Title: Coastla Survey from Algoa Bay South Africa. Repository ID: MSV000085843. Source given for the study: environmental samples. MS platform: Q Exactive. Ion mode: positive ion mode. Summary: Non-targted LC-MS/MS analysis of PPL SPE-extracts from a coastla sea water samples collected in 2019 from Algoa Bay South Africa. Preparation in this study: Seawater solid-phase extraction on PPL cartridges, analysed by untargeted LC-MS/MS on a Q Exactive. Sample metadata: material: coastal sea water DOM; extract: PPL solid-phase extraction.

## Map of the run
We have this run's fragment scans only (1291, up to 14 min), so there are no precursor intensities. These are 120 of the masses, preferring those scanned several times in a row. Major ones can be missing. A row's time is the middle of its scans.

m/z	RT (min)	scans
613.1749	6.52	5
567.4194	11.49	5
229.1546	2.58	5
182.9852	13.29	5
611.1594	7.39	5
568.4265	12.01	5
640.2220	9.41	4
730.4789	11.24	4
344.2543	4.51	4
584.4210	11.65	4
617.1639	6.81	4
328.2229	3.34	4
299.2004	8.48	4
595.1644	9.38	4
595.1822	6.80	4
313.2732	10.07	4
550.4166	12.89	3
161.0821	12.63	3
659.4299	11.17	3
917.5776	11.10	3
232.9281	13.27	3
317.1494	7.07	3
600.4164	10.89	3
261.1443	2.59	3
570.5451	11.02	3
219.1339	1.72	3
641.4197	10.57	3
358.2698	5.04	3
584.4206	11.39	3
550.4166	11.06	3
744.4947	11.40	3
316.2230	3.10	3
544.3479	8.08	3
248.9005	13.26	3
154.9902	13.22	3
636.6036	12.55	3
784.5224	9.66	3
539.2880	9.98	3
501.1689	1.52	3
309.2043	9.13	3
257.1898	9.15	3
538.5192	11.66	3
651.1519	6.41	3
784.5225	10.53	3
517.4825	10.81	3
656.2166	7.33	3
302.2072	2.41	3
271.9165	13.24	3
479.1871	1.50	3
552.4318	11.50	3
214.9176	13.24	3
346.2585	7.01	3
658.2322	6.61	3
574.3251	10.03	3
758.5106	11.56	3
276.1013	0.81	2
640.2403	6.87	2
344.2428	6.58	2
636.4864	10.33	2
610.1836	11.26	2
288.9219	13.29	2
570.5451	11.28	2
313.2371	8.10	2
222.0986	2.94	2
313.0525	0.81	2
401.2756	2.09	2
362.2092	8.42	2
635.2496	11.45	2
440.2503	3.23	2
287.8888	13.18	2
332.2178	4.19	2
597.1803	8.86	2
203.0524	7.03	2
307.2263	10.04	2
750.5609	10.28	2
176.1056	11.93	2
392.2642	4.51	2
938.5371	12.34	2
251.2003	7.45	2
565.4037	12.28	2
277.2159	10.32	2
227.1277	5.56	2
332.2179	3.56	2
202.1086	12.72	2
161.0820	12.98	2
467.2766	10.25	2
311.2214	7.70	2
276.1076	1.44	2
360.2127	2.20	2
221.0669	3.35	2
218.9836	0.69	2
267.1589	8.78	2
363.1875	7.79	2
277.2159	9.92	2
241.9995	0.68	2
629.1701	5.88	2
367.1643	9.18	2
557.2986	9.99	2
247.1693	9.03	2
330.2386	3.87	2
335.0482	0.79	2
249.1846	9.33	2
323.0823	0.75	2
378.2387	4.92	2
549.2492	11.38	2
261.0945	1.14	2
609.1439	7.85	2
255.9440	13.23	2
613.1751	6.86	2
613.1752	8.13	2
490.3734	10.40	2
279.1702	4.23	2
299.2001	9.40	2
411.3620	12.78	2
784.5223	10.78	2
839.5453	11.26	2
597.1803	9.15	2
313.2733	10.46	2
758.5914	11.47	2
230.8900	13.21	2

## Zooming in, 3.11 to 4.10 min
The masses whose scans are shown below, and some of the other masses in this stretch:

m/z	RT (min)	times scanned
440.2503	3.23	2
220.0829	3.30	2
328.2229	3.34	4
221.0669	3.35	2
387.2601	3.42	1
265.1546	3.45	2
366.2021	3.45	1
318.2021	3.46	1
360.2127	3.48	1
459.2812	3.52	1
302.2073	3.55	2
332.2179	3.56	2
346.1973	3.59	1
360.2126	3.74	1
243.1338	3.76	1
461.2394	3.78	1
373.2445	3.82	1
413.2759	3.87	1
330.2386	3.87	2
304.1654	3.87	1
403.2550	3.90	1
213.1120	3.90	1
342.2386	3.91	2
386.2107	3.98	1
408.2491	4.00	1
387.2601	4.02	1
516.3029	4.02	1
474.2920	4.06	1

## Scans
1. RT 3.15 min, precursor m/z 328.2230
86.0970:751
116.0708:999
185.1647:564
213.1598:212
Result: Ion C16H30N3O4+, likely [M+H]+ of C16H29N3O4; structure open. Likely class: Carboxylic acids and derivatives.
Chance of each structure for C16H29N3O4 [M+H]+:
- 0.10 Ile-Val-Pro, CCC(C)C(N)C(=O)NC(C(=O)N1CCCC1C(=O)O)C(C)C
- 0.08 Val-Ile-Pro, CCC(C)C(NC(=O)C(N)C(C)C)C(=O)N1CCCC1C(=O)O
- 0.06 Leu-Val-Pro, CC(C)CC(N)C(=O)NC(C(=O)N1CCCC1C(=O)O)C(C)C
- 0.04 Val-Leu-Pro, CC(C)CC(NC(=O)C(N)C(C)C)C(=O)N1CCCC1C(=O)O
- 0.72 other
Fragment ions:
- 213.1598 C11H21N2O2+
- 185.1647 C10H21N2O+
- 116.0708 C5H10NO2+
- 86.0970 C5H12N+

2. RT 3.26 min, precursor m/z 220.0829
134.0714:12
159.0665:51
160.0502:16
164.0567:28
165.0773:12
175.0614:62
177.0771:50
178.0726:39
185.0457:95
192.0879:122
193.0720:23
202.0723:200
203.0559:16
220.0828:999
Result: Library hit: c12nc(C(=O)CC)cnc1[nH]c(N)nc2=O; C9H9N5O2; [M+H]+.
Fragment ions:
- 220.0828 C9H10N5O2+ precursor
- 203.0559 C9H7N4O2+ (loss of NH3)
- 202.0723 C9H8N5O+ (loss of H2O)
- 193.0720 C8H9N4O2+ (loss of HCN)
- 192.0879 C8H10N5O+ (loss of CO)
- 185.0457 C9H5N4O+ (loss of H2O + NH3)
- 178.0726 C7H8N5O+ (loss of C2H2O)
- 177.0771 C8H9N4O+ (loss of HNCO)
- 175.0614 C8H7N4O+ (loss of CH3NO)
- 165.0773 C7H9N4O+ (loss of C2HNO)
- 164.0567 C6H6N5O+ (piece *c1cnc2[nH]c(N)nc(=O)c2n1)
- 160.0502 C8H6N3O+ (loss of CH4N2O)
- 159.0665 C8H7N4+ (loss of CH3NO2)
- 134.0714 C7H8N3+ (loss of C2H2N2O2)

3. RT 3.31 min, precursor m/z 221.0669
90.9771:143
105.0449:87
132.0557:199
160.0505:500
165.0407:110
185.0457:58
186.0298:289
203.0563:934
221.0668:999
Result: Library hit: 6-propionylpteridine-2,4(1H,3H)-dione; C9H8N4O3; [M+H]+; CCC(=O)c1cnc2[nH]c(=O)[nH]c(=O)c2n1.
Fragment ions:
- 221.0668 C9H9N4O3+ precursor
- 203.0563 C9H7N4O2+ (loss of H2O)
- 185.0457 C9H5N4O+ (loss of 2 H2O)
- 165.0407 C6H5N4O2+ (piece *c1cnc2[nH]c(=O)[nH]c(=O)c2n1)
- 160.0505 C8H6N3O+ (loss of CH3NO2)
- 132.0557 C7H6N3+ (loss of C2H3NO3)
- 105.0449 C6H5N2+

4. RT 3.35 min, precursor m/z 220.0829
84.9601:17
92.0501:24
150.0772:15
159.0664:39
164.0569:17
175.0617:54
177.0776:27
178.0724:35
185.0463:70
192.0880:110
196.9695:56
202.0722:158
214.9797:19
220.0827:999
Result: Level 3: C9H9N5O2 | [M+H]+ | CCC(=O)c1cnc2[nH]c(N)nc(=O)c2n1 or isomer.
Fragment ions:
- 220.0827 C9H10N5O2+ precursor
- 202.0722 C9H8N5O+ (loss of H2O)
- 192.0880 C8H10N5O+ (loss of CO)
- 185.0463 C9H5N4O+ (loss of H2O + NH3)
- 178.0724 C7H8N5O+ (loss of C2H2O)
- 177.0776 C8H9N4O+ (loss of HNCO)
- 175.0617 C8H7N4O+ (loss of CH3NO)
- 164.0569 C6H6N5O+ (loss of C3H4O)
- 159.0664 C8H7N4+ (loss of CH3NO2)

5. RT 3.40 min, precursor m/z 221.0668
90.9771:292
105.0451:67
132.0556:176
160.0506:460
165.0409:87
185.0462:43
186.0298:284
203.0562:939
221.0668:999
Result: [M+H]+ of 6-propionylpteridine-2,4(1H,3H)-dione (C9H8N4O3); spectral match. c1(=O)[nH]c(=O)c2nc(C(=O)CC)cnc2[nH]1.
Fragment ions:
- 221.0668 C9H9N4O3+ precursor
- 203.0562 C9H7N4O2+ (loss of H2O)
- 185.0462 C9H5N4O+ (loss of 2 H2O)
- 165.0409 C6H5N4O2+ (piece *c1cnc2[nH]c(=O)[nH]c(=O)c2n1)
- 160.0506 C8H6N3O+ (loss of CH3NO2)
- 132.0556 C7H6N3+ (loss of C2H3NO3)
- 105.0451 C6H5N2+

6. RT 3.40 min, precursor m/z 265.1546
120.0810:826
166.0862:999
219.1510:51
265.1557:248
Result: Tentatively 2-(5-aminopentanoylamino)-3-phenylpropanoic acid, NCCCCC(=O)NC(Cc1ccccc1)C(=O)O or a related isomer (C14H20N2O3, [M+H]+).
Chance of each structure for C14H20N2O3 [M+H]+:
- 0.24 2-(5-aminopentanoylamino)-3-phenylpropanoic acid, NCCCCC(=O)NC(Cc1ccccc1)C(=O)O
- 0.11 2-(4-aminopentanoylamino)-3-phenylpropanoic acid, CC(N)CCC(=O)NC(Cc1ccccc1)C(=O)O
- 0.04 2-[(4-amino-2-methylbutanoyl)amino]-3-phenylpropanoic acid, CC(CCN)C(=O)NC(Cc1ccccc1)C(=O)O
- 0.61 other
Fragment ions:
- 265.1557 C14H21N2O3+ precursor
- 166.0862 C9H12NO2+ (loss of C5H9NO)
- 120.0810 C8H10N+

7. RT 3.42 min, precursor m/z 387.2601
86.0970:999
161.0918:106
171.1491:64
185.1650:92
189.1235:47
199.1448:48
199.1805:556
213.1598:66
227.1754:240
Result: Ion C18H35N4O5+, likely [M+H]+ of C18H34N4O5; structure open. Likely class: Polypeptides.
Chance of each structure for C18H34N4O5 [M+H]+:
- 0.04 CCC(C)C(NC(=O)C(N)CC(C)C)C(=O)NC(C)C(=O)NC(C)C(=O)O (in silico)
- 0.04 CCC(C)C(N)C(=O)NC(CC(C)C)C(=O)NC(C)C(=O)NC(C)C(=O)O (in silico)
- 0.04 CCC(C)C(N)C(=O)NC(C(=O)NC(C)C(=O)NC(C)C(=O)O)C(C)CC (in silico)
- 0.88 other
Fragment ions:
- 227.1754 C12H23N2O2+
- 213.1598 C11H21N2O2+
- 199.1805 C11H23N2O+
- 199.1448 C10H19N2O2+
- 189.1235 C8H17N2O3+
- 185.1650 C10H21N2O+
- 171.1491 C9H19N2O+
- 161.0918 C6H13N2O3+
- 86.0970 C5H12N+

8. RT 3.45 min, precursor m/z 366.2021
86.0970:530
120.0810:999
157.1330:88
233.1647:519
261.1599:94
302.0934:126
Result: Tentatively Phe-Leu-Ser, CC(C)CC(NC(=O)C(N)Cc1ccccc1)C(=O)NC(CO)C(=O)O or a related isomer (C18H27N3O5, [M+H]+).
Chance of each structure for C18H27N3O5 [M+H]+:
- 0.17 Phe-Ile-Ser, CCC(C)C(NC(=O)C(N)Cc1ccccc1)C(=O)NC(CO)C(=O)O
- 0.17 Phe-Leu-Ser, CC(C)CC(NC(=O)C(N)Cc1ccccc1)C(=O)NC(CO)C(=O)O
- 0.03 Leu-Phe-Ser, CC(C)CC(N)C(=O)NC(Cc1ccccc1)C(=O)NC(CO)C(=O)O
- 0.63 other
Fragment ions:
- 261.1599 C15H21N2O2+
- 233.1647 C14H21N2O+
- 157.1330 C8H17N2O+
- 120.0810 C8H10N+
- 86.0970 C5H12N+

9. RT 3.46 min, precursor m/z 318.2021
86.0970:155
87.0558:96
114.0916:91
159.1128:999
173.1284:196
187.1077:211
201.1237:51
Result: Ion C14H28N3O5+, likely [M+H]+ of C14H27N3O5; structure open.
Chance of each structure for C14H27N3O5 [M+H]+:
- 0.25 Ser-Val-Leu, CC(C)CC(NC(=O)C(NC(=O)C(N)CO)C(C)C)C(=O)O
- 0.12 Ser-Val-Ile, CCC(C)C(NC(=O)C(NC(=O)C(N)CO)C(C)C)C(=O)O
- 0.63 other
Fragment ions:
- 201.1237 C9H17N2O3+
- 187.1077 C8H15N2O3+
- 173.1284 C8H17N2O2+
- 159.1128 C7H15N2O2+
- 114.0916 C6H12NO+
- 87.0558 C3H7N2O+
- 86.0970 C5H12N+

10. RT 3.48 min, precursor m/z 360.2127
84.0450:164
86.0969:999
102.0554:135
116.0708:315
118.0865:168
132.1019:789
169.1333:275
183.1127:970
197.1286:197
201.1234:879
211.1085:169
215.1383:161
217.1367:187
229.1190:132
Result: Tentatively Glu-Val-Ile, CCC(C)C(NC(=O)C(NC(=O)C(N)CCC(=O)O)C(C)C)C(=O)O or a related isomer (C16H29N3O6, [M+H]+).
Chance of each structure for C16H29N3O6 [M+H]+:
- 0.25 Glu-Val-Ile, CCC(C)C(NC(=O)C(NC(=O)C(N)CCC(=O)O)C(C)C)C(=O)O
- 0.13 Glu-Val-Leu, CC(C)CC(NC(=O)C(NC(=O)C(N)CCC(=O)O)C(C)C)C(=O)O
- 0.62 other
Fragment ions:
- 229.1190 C10H17N2O4+
- 211.1085 C10H15N2O3+
- 201.1234 C9H17N2O3+
- 197.1286 C10H17N2O2+
- 183.1127 C9H15N2O2+
- 169.1333 C9H17N2O+
- 132.1019 C6H14NO2+
- 118.0865 C5H12NO2+
- 116.0708 C5H10NO2+
- 102.0554 C4H8NO2+
- 86.0969 C5H12N+
- 84.0450 C4H6NO+

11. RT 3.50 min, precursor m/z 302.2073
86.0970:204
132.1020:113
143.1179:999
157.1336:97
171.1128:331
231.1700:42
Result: Ion C14H28N3O4+, likely [M+H]+ of C14H27N3O4; structure open.
Chance of each structure for C14H27N3O4 [M+H]+:
- 0.09 Ala-Val-Leu, CC(C)CC(NC(=O)C(NC(=O)C(C)N)C(C)C)C(=O)O
- 0.06 Ala-Val-Ile, CCC(C)C(NC(=O)C(NC(=O)C(C)N)C(C)C)C(=O)O
- 0.85 other
Fragment ions:
- 231.1700 C11H23N2O3+ (loss of C3H5NO)
- 171.1128 C8H15N2O2+
- 157.1336 C8H17N2O+
- 143.1179 C7H15N2O+
- 132.1020 C6H14NO2+
- 86.0970 C5H12N+

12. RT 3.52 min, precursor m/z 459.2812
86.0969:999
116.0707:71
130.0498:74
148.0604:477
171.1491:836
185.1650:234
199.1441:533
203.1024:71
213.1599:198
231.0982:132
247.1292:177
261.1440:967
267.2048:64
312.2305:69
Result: Ion C21H39N4O7+, likely [M+H]+ of C21H38N4O7; structure open. Likely class: Polypeptides.
Chance of each structure for C21H38N4O7 [M+H]+:
- 0.14 CCC(C)C(NC(=O)C(NC(=O)C(N)C(C)C)C(C)C)C(=O)NC(CCC(=O)O)C(=O)O
- 0.04 CC(C)CC(NC(=O)C(NC(=O)C(N)C(C)C)C(C)C)C(=O)NC(CCC(=O)O)C(=O)O (in silico)
- 0.82 other
Fragment ions:
- 261.1440 C11H21N2O5+
- 247.1292 C10H19N2O5+
- 231.0982 C9H15N2O5+
- 213.1599 C11H21N2O2+
- 203.1024 C8H15N2O4+
- 199.1441 C10H19N2O2+
- 185.1650 C10H21N2O+
- 171.1491 C9H19N2O+
- 148.0604 C5H10NO4+
- 130.0498 C5H8NO3+
- 116.0707 C5H10NO2+
- 86.0969 C5H12N+

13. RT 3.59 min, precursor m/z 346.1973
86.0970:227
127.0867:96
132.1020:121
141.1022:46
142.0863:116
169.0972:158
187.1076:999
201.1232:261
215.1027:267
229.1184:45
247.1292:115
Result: Ion C15H28N3O6+, likely [M+H]+ of C15H27N3O6; structure open.
Chance of each structure for C15H27N3O6 [M+H]+:
- 0.06 Val-Asp-Ile, CCC(C)C(NC(=O)C(CC(=O)O)NC(=O)C(N)C(C)C)C(=O)O
- 0.04 Asp-Val-Ile, CCC(C)C(NC(=O)C(NC(=O)C(N)CC(=O)O)C(C)C)C(=O)O
- 0.04 Leu-Asp-Val, CC(C)CC(N)C(=O)NC(CC(=O)O)C(=O)NC(C(=O)O)C(C)C
- 0.03 Val-Asp-Leu, CC(C)CC(NC(=O)C(CC(=O)O)NC(=O)C(N)C(C)C)C(=O)O
- 0.03 Asp-Val-Leu, CC(C)CC(NC(=O)C(NC(=O)C(N)CC(=O)O)C(C)C)C(=O)O
- 0.80 other
Fragment ions:
- 247.1292 C10H19N2O5+ (loss of C5H9NO)
- 229.1184 C10H17N2O4+
- 215.1027 C9H15N2O4+
- 201.1232 C9H17N2O3+
- 187.1076 C8H15N2O3+
- 169.0972 C8H13N2O2+
- 142.0863 C7H12NO2+
- 141.1022 C7H13N2O+
- 132.1020 C6H14NO2+
- 127.0867 C6H11N2O+
- 86.0970 C5H12N+

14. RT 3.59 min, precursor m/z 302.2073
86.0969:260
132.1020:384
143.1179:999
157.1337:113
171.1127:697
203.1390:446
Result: Ion C14H28N3O4+, likely [M+H]+ of C14H27N3O4; structure open.
Chance of each structure for C14H27N3O4 [M+H]+:
- 0.12 Val-Ala-Ile, CCC(C)C(NC(=O)C(C)NC(=O)C(N)C(C)C)C(=O)O
- 0.09 Val-Ala-Leu, CC(C)CC(NC(=O)C(C)NC(=O)C(N)C(C)C)C(=O)O
- 0.79 other
Fragment ions:
- 203.1390 C9H19N2O3+ (loss of C5H9NO)
- 171.1127 C8H15N2O2+
- 157.1337 C8H17N2O+
- 143.1179 C7H15N2O+
- 132.1020 C6H14NO2+
- 86.0969 C5H12N+

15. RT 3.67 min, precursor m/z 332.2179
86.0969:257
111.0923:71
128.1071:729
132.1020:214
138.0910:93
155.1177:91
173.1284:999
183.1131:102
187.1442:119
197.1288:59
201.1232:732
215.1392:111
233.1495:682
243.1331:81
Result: Ion C15H30N3O5+, likely [M+H]+ of C15H29N3O5; structure open.
Chance of each structure for C15H29N3O5 [M+H]+:
- 0.08 Val-Thr-Ile, CCC(C)C(NC(=O)C(NC(=O)C(N)C(C)C)C(C)O)C(=O)O
- 0.06 Val-Thr-Leu, CC(C)CC(NC(=O)C(NC(=O)C(N)C(C)C)C(C)O)C(=O)O
- 0.86 other
Fragment ions:
- 233.1495 C10H21N2O4+ (loss of C5H9NO)
- 215.1392 C10H19N2O3+
- 201.1232 C9H17N2O3+
- 197.1288 C10H17N2O2+
- 187.1442 C9H19N2O2+
- 183.1131 C9H15N2O2+
- 173.1284 C8H17N2O2+
- 155.1177 C8H15N2O+
- 138.0910 C8H12NO+
- 132.1020 C6H14NO2+
- 128.1071 C7H14NO+
- 111.0923 C6H11N2+
- 86.0969 C5H12N+

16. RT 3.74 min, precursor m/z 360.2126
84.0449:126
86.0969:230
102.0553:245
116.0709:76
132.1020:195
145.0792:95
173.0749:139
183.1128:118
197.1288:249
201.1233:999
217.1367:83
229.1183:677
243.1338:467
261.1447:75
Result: Ion C16H30N3O6+, likely [M+H]+ of C16H29N3O6; structure open.
Fragment ions:
- 261.1447 C11H21N2O5+ (loss of C5H9NO)
- 243.1338 C11H19N2O4+
- 229.1183 C10H17N2O4+
- 201.1233 C9H17N2O3+
- 197.1288 C10H17N2O2+
- 183.1128 C9H15N2O2+
- 132.1020 C6H14NO2+
- 116.0709 C5H10NO2+
- 102.0553 C4H8NO2+
- 86.0969 C5H12N+
- 84.0449 C4H6NO+

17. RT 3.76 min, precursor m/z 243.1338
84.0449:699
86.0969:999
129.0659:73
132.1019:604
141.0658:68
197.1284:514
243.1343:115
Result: Ion formula C11H19N2O4+; adduct and structure open.
Fragment ions:
- 243.1343 C11H19N2O4+ precursor
- 197.1284 C10H17N2O2+ (loss of CH2O2)
- 141.0658 C6H9N2O2+
- 132.1019 C6H14NO2+
- 129.0659 C5H9N2O2+
- 86.0969 C5H12N+
- 84.0449 C4H6NO+

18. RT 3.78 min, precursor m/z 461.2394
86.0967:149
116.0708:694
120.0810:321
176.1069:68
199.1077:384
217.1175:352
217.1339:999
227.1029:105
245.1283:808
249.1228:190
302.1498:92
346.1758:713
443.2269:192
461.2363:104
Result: Ion C23H33N4O6+, likely [M+H]+ of C23H32N4O6; structure open.
Chance of each structure for C23H32N4O6 [M+H]+:
- 0.09 CC(O)C(NC(=O)C(Cc1ccccc1)NC(=O)C1CCCN1)C(=O)N1CCCC1C(=O)O (in silico)
- 0.08 CC(O)C(NC(=O)C1CCCN1C(=O)C(N)Cc1ccccc1)C(=O)N1CCCC1C(=O)O (in silico)
- 0.83 other
Fragment ions:
- 461.2363 C23H33N4O6+ precursor
- 346.1758 C18H24N3O4+
- 302.1498 C16H20N3O3+
- 249.1228 C13H17N2O3+
- 245.1283 C14H17N2O2+
- 227.1029 C10H15N2O4+
- 217.1339 C13H17N2O+
- 199.1077 C9H15N2O3+
- 176.1069 C11H14NO+
- 120.0810 C8H10N+
- 116.0708 C5H10NO2+
- 86.0967 C5H12N+

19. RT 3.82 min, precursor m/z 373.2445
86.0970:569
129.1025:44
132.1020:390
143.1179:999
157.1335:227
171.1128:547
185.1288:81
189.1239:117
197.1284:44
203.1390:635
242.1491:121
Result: Ion C17H33N4O5+, likely [M+H]+ of C17H32N4O5; structure open.
Fragment ions:
- 203.1390 C9H19N2O3+
- 197.1284 C10H17N2O2+
- 189.1239 C8H17N2O3+
- 185.1288 C9H17N2O2+
- 171.1128 C8H15N2O2+
- 157.1335 C8H17N2O+
- 143.1179 C7H15N2O+
- 132.1020 C6H14NO2+
- 129.1025 C6H13N2O+
- 86.0970 C5H12N+

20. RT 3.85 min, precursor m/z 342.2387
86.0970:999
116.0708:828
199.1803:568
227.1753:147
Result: Tentatively Ile-Ile-Pro, CCC(C)C(N)C(=O)NC(C(=O)N1CCCC1C(=O)O)C(C)CC or a related isomer (C17H31N3O4, [M+H]+). Likely class: Carboxylic acids and derivatives.
Chance of each structure for C17H31N3O4 [M+H]+:
- 0.25 Ile-Ile-Pro, CCC(C)C(N)C(=O)NC(C(=O)N1CCCC1C(=O)O)C(C)CC
- 0.08 Ile-Leu-Pro, CCC(C)C(N)C(=O)NC(CC(C)C)C(=O)N1CCCC1C(=O)O
- 0.05 Leu-Ile-Pro, CCC(C)C(NC(=O)C(N)CC(C)C)C(=O)N1CCCC1C(=O)O
- 0.05 Leu-Leu-Pro, CC(C)CC(N)C(=O)NC(CC(C)C)C(=O)N1CCCC1C(=O)O
- 0.57 other
Fragment ions:
- 227.1753 C12H23N2O2+
- 199.1803 C11H23N2O+
- 116.0708 C5H10NO2+
- 86.0970 C5H12N+

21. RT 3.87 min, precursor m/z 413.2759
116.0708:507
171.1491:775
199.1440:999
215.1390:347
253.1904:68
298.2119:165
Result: Ion C20H37N4O5+, likely [M+H]+ of C20H36N4O5; structure open.
Fragment ions:
- 215.1390 C10H19N2O3+
- 199.1440 C10H19N2O2+
- 171.1491 C9H19N2O+
- 116.0708 C5H10NO2+

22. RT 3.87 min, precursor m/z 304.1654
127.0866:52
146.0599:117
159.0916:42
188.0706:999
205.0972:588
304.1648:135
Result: Tentatively Val-trp, CC(C)C(N)C(=O)NC(Cc1c[nH]c2ccccc12)C(=O)O or a related isomer (C16H21N3O3, [M+H]+).
Fragment ions:
- 304.1648 C16H22N3O3+ precursor
- 205.0972 C11H13N2O2+ (loss of C5H9NO)
- 188.0706 C11H10NO2+
- 159.0916 C10H11N2+
- 146.0599 C9H8NO+
- 127.0866 C6H11N2O+

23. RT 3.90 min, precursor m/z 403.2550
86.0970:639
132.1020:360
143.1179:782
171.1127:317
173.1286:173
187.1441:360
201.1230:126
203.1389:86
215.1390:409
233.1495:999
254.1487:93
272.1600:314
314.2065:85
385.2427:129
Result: Ion C18H35N4O6+, likely [M+H]+ of C18H34N4O6; structure open.
Fragment ions:
- 272.1600 C12H22N3O4+
- 233.1495 C10H21N2O4+
- 215.1390 C10H19N2O3+
- 203.1389 C9H19N2O3+
- 201.1230 C9H17N2O3+
- 187.1441 C9H19N2O2+
- 173.1286 C8H17N2O2+
- 171.1127 C8H15N2O2+
- 143.1179 C7H15N2O+
- 132.1020 C6H14NO2+
- 86.0970 C5H12N+

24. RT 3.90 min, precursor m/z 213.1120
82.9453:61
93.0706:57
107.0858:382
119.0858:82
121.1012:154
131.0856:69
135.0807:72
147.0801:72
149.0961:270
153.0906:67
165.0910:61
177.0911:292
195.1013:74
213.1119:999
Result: Ion C11H17O4+, likely [M+H]+ of C11H16O4; structure open.
Fragment ions:
- 213.1119 C11H17O4+ precursor
- 195.1013 C11H15O3+ (loss of H2O)
- 177.0911 C11H13O2+ (loss of 2 H2O)
- 165.0910 C10H13O2+ (loss of CH4O2)
- 153.0906 C9H13O2+ (loss of C2H4O2)
- 149.0961 C10H13O+ (loss of CH2O2 + H2O)
- 147.0801 C10H11O+
- 135.0807 C9H11O+ (loss of C2H6O3)
- 131.0856 C10H11+
- 121.1012 C9H13+ (loss of C2H4O4)
- 119.0858 C9H11+ (loss of C2H6O4)
- 107.0858 C8H11+
- 93.0706 C7H9+

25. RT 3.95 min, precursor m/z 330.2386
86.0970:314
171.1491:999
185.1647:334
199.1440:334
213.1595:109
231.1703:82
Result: Ion C16H32N3O4+, likely [M+H]+ of C16H31N3O4; structure open.
Chance of each structure for C16H31N3O4 [M+H]+:
- 0.25 Val-Val-Ile, CCC(C)C(NC(=O)C(NC(=O)C(N)C(C)C)C(C)C)C(=O)O
- 0.16 Val-Val-Leu, CC(C)CC(NC(=O)C(NC(=O)C(N)C(C)C)C(C)C)C(=O)O
- 0.59 other
Fragment ions:
- 231.1703 C11H23N2O3+ (loss of C5H9NO)
- 213.1595 C11H21N2O2+
- 199.1440 C10H19N2O2+
- 185.1647 C10H21N2O+
- 171.1491 C9H19N2O+
- 86.0970 C5H12N+

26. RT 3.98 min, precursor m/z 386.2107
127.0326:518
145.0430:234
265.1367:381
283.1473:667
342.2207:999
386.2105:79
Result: Mass differences fit CO2 to 342.2207. Ranked ion formulas (unconfirmed): C18H32N3O4S+ 0.81. Top candidate: [M+H]+ of C18H31N3O4S. Under C18H32N3O4S+: assigned ions: 342.2207 C17H32N3O2S+, 283.1473 C14H23N2O2S+, 265.1367 C14H21N2OS+, 145.0430 C5H9N2OS+, 127.0326 C5H7N2S+. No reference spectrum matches.

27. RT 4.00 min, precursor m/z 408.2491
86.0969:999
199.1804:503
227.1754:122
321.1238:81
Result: Ion C21H34N3O5+, likely [M+H]+ of C21H33N3O5; structure open. Likely class: Polypeptides.
Chance of each structure for C21H33N3O5 [M+H]+:
- 0.16 Leu-Leu-Tyr, CC(C)CC(N)C(=O)NC(CC(C)C)C(=O)NC(Cc1ccc(O)cc1)C(=O)O
- 0.09 Ile-Leu-Tyr, CCC(C)C(N)C(=O)NC(CC(C)C)C(=O)NC(Cc1ccc(O)cc1)C(=O)O
- 0.06 Leu-Ile-Tyr, CCC(C)C(NC(=O)C(N)CC(C)C)C(=O)NC(Cc1ccc(O)cc1)C(=O)O
- 0.04 Ile-Ile-Tyr, CCC(C)C(N)C(=O)NC(C(=O)NC(Cc1ccc(O)cc1)C(=O)O)C(C)CC
- 0.65 other
Fragment ions:
- 227.1754 C12H23N2O2+
- 199.1804 C11H23N2O+
- 86.0969 C5H12N+

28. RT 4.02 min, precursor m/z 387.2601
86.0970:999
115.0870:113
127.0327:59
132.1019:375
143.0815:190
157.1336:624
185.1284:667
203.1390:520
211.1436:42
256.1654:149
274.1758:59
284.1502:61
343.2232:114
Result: Ion C18H35N4O5+, likely [M+H]+ of C18H34N4O5; structure open.
Chance of each structure for C18H34N4O5 [M+H]+:
- 0.05 CCC(C)C(N)C(=O)NC(C)C(=O)NC(C)C(=O)NC(C(=O)O)C(C)CC
- 0.04 CC(C)CC(N)C(=O)NC(C)C(=O)NC(C)C(=O)NC(CC(C)C)C(=O)O (in silico)
- 0.04 CC(C)CC(NC(=O)C(C)NC(=O)C(CC(C)C)NC(=O)C(C)N)C(=O)O
- 0.87 other
Fragment ions:
- 343.2232 C17H31N2O5+ (loss of CH4N2)
- 284.1502 C14H22NO5+
- 274.1758 C12H24N3O4+
- 256.1654 C12H22N3O3+
- 211.1436 C11H19N2O2+
- 203.1390 C9H19N2O3+
- 185.1284 C9H17N2O2+
- 157.1336 C8H17N2O+
- 143.0815 C6H11N2O2+
- 132.1019 C6H14NO2+
- 115.0870 C5H11N2O+
- 86.0970 C5H12N+

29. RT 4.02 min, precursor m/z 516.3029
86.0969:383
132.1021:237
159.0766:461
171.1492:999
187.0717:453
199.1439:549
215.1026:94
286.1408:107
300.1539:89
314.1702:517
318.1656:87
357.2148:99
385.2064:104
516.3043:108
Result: Best ion formula, uncertain: C23H42N5O8+.
Fragment ions:
- 516.3043 C23H42N5O8+ precursor
- 318.1656 C13H24N3O6+
- 286.1408 C12H20N3O5+
- 215.1026 C9H15N2O4+
- 199.1439 C10H19N2O2+
- 187.0717 C7H11N2O4+
- 171.1492 C9H19N2O+
- 159.0766 C6H11N2O3+
- 132.1021 C6H14NO2+
- 86.0969 C5H12N+

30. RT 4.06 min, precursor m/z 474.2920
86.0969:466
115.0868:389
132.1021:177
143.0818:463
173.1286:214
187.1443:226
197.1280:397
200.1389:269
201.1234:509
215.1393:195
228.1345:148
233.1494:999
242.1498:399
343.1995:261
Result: Ion C21H40N5O7+, likely [M+H]+ of C21H39N5O7; structure open.
Chance of each structure for C21H39N5O7 [M+H]+:
- 0.10 CC(C)CC(NC(=O)C(NC(=O)C(NC(=O)C(C)NC(=O)C(C)N)C(C)C)C(C)O)C(=O)O (in silico)
- 0.03 CCC(C)C(NC(=O)C(NC(=O)C(NC(=O)C(C)NC(=O)C(C)N)C(C)C)C(C)O)C(=O)O (in silico)
- 0.87 other
Fragment ions:
- 343.1995 C17H29NO6+•
- 242.1498 C11H20N3O3+
- 233.1494 C10H21N2O4+
- 228.1345 C10H18N3O3+
- 215.1393 C10H19N2O3+
- 201.1234 C9H17N2O3+
- 200.1389 C9H18N3O2+
- 197.1280 C10H17N2O2+
- 187.1443 C9H19N2O2+
- 173.1286 C8H17N2O2+
- 143.0818 C6H11N2O2+
- 132.1021 C6H14NO2+
- 115.0868 C5H11N2O+
- 86.0969 C5H12N+

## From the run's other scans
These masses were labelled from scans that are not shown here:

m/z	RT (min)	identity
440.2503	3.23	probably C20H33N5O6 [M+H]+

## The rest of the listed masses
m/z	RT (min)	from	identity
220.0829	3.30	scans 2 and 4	putatively CCC(=O)c1cnc2[nH]c(N)nc(=O)c2n1, C9H9N5O2 [M+H]+
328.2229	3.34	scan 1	probably C16H29N3O4 [M+H]+
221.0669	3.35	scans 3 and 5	putatively 6-propionylpteridine-2,4(1H,3H)-dione, C9H8N4O3 [M+H]+
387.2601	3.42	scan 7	probably C18H34N4O5 [M+H]+
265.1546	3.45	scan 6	tentatively 2-(5-aminopentanoylamino)-3-phenylpropanoic acid or an isomer, C14H20N2O3 [M+H]+
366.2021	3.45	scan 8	tentatively Phe-Leu-Ser or an isomer, C18H27N3O5 [M+H]+
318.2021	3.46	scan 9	probably C14H27N3O5 [M+H]+
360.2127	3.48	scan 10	tentatively Glu-Val-Ile or an isomer, C16H29N3O6 [M+H]+
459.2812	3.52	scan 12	probably C21H38N4O7 [M+H]+
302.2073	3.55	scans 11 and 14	probably C14H27N3O4 [M+H]+
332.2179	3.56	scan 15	probably C15H29N3O5 [M+H]+
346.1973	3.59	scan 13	probably C15H27N3O6 [M+H]+
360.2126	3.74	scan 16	probably C16H29N3O6 [M+H]+
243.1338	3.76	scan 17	C11H19N2O4+
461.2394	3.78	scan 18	probably C23H32N4O6 [M+H]+
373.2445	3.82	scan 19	probably C17H32N4O5 [M+H]+
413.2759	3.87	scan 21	probably C20H36N4O5 [M+H]+
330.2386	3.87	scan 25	probably C16H31N3O4 [M+H]+
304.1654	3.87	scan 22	tentatively Val-trp or an isomer, C16H21N3O3 [M+H]+
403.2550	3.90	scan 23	probably C18H34N4O6 [M+H]+
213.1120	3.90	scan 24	probably C11H16O4 [M+H]+
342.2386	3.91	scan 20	tentatively Ile-Ile-Pro or an isomer, C17H31N3O4 [M+H]+
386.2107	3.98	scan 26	not assigned
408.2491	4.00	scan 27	probably C21H33N3O5 [M+H]+
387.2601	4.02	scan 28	probably C18H34N4O5 [M+H]+
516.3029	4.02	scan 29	tentatively C23H42N5O8+
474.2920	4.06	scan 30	probably C21H39N5O7 [M+H]+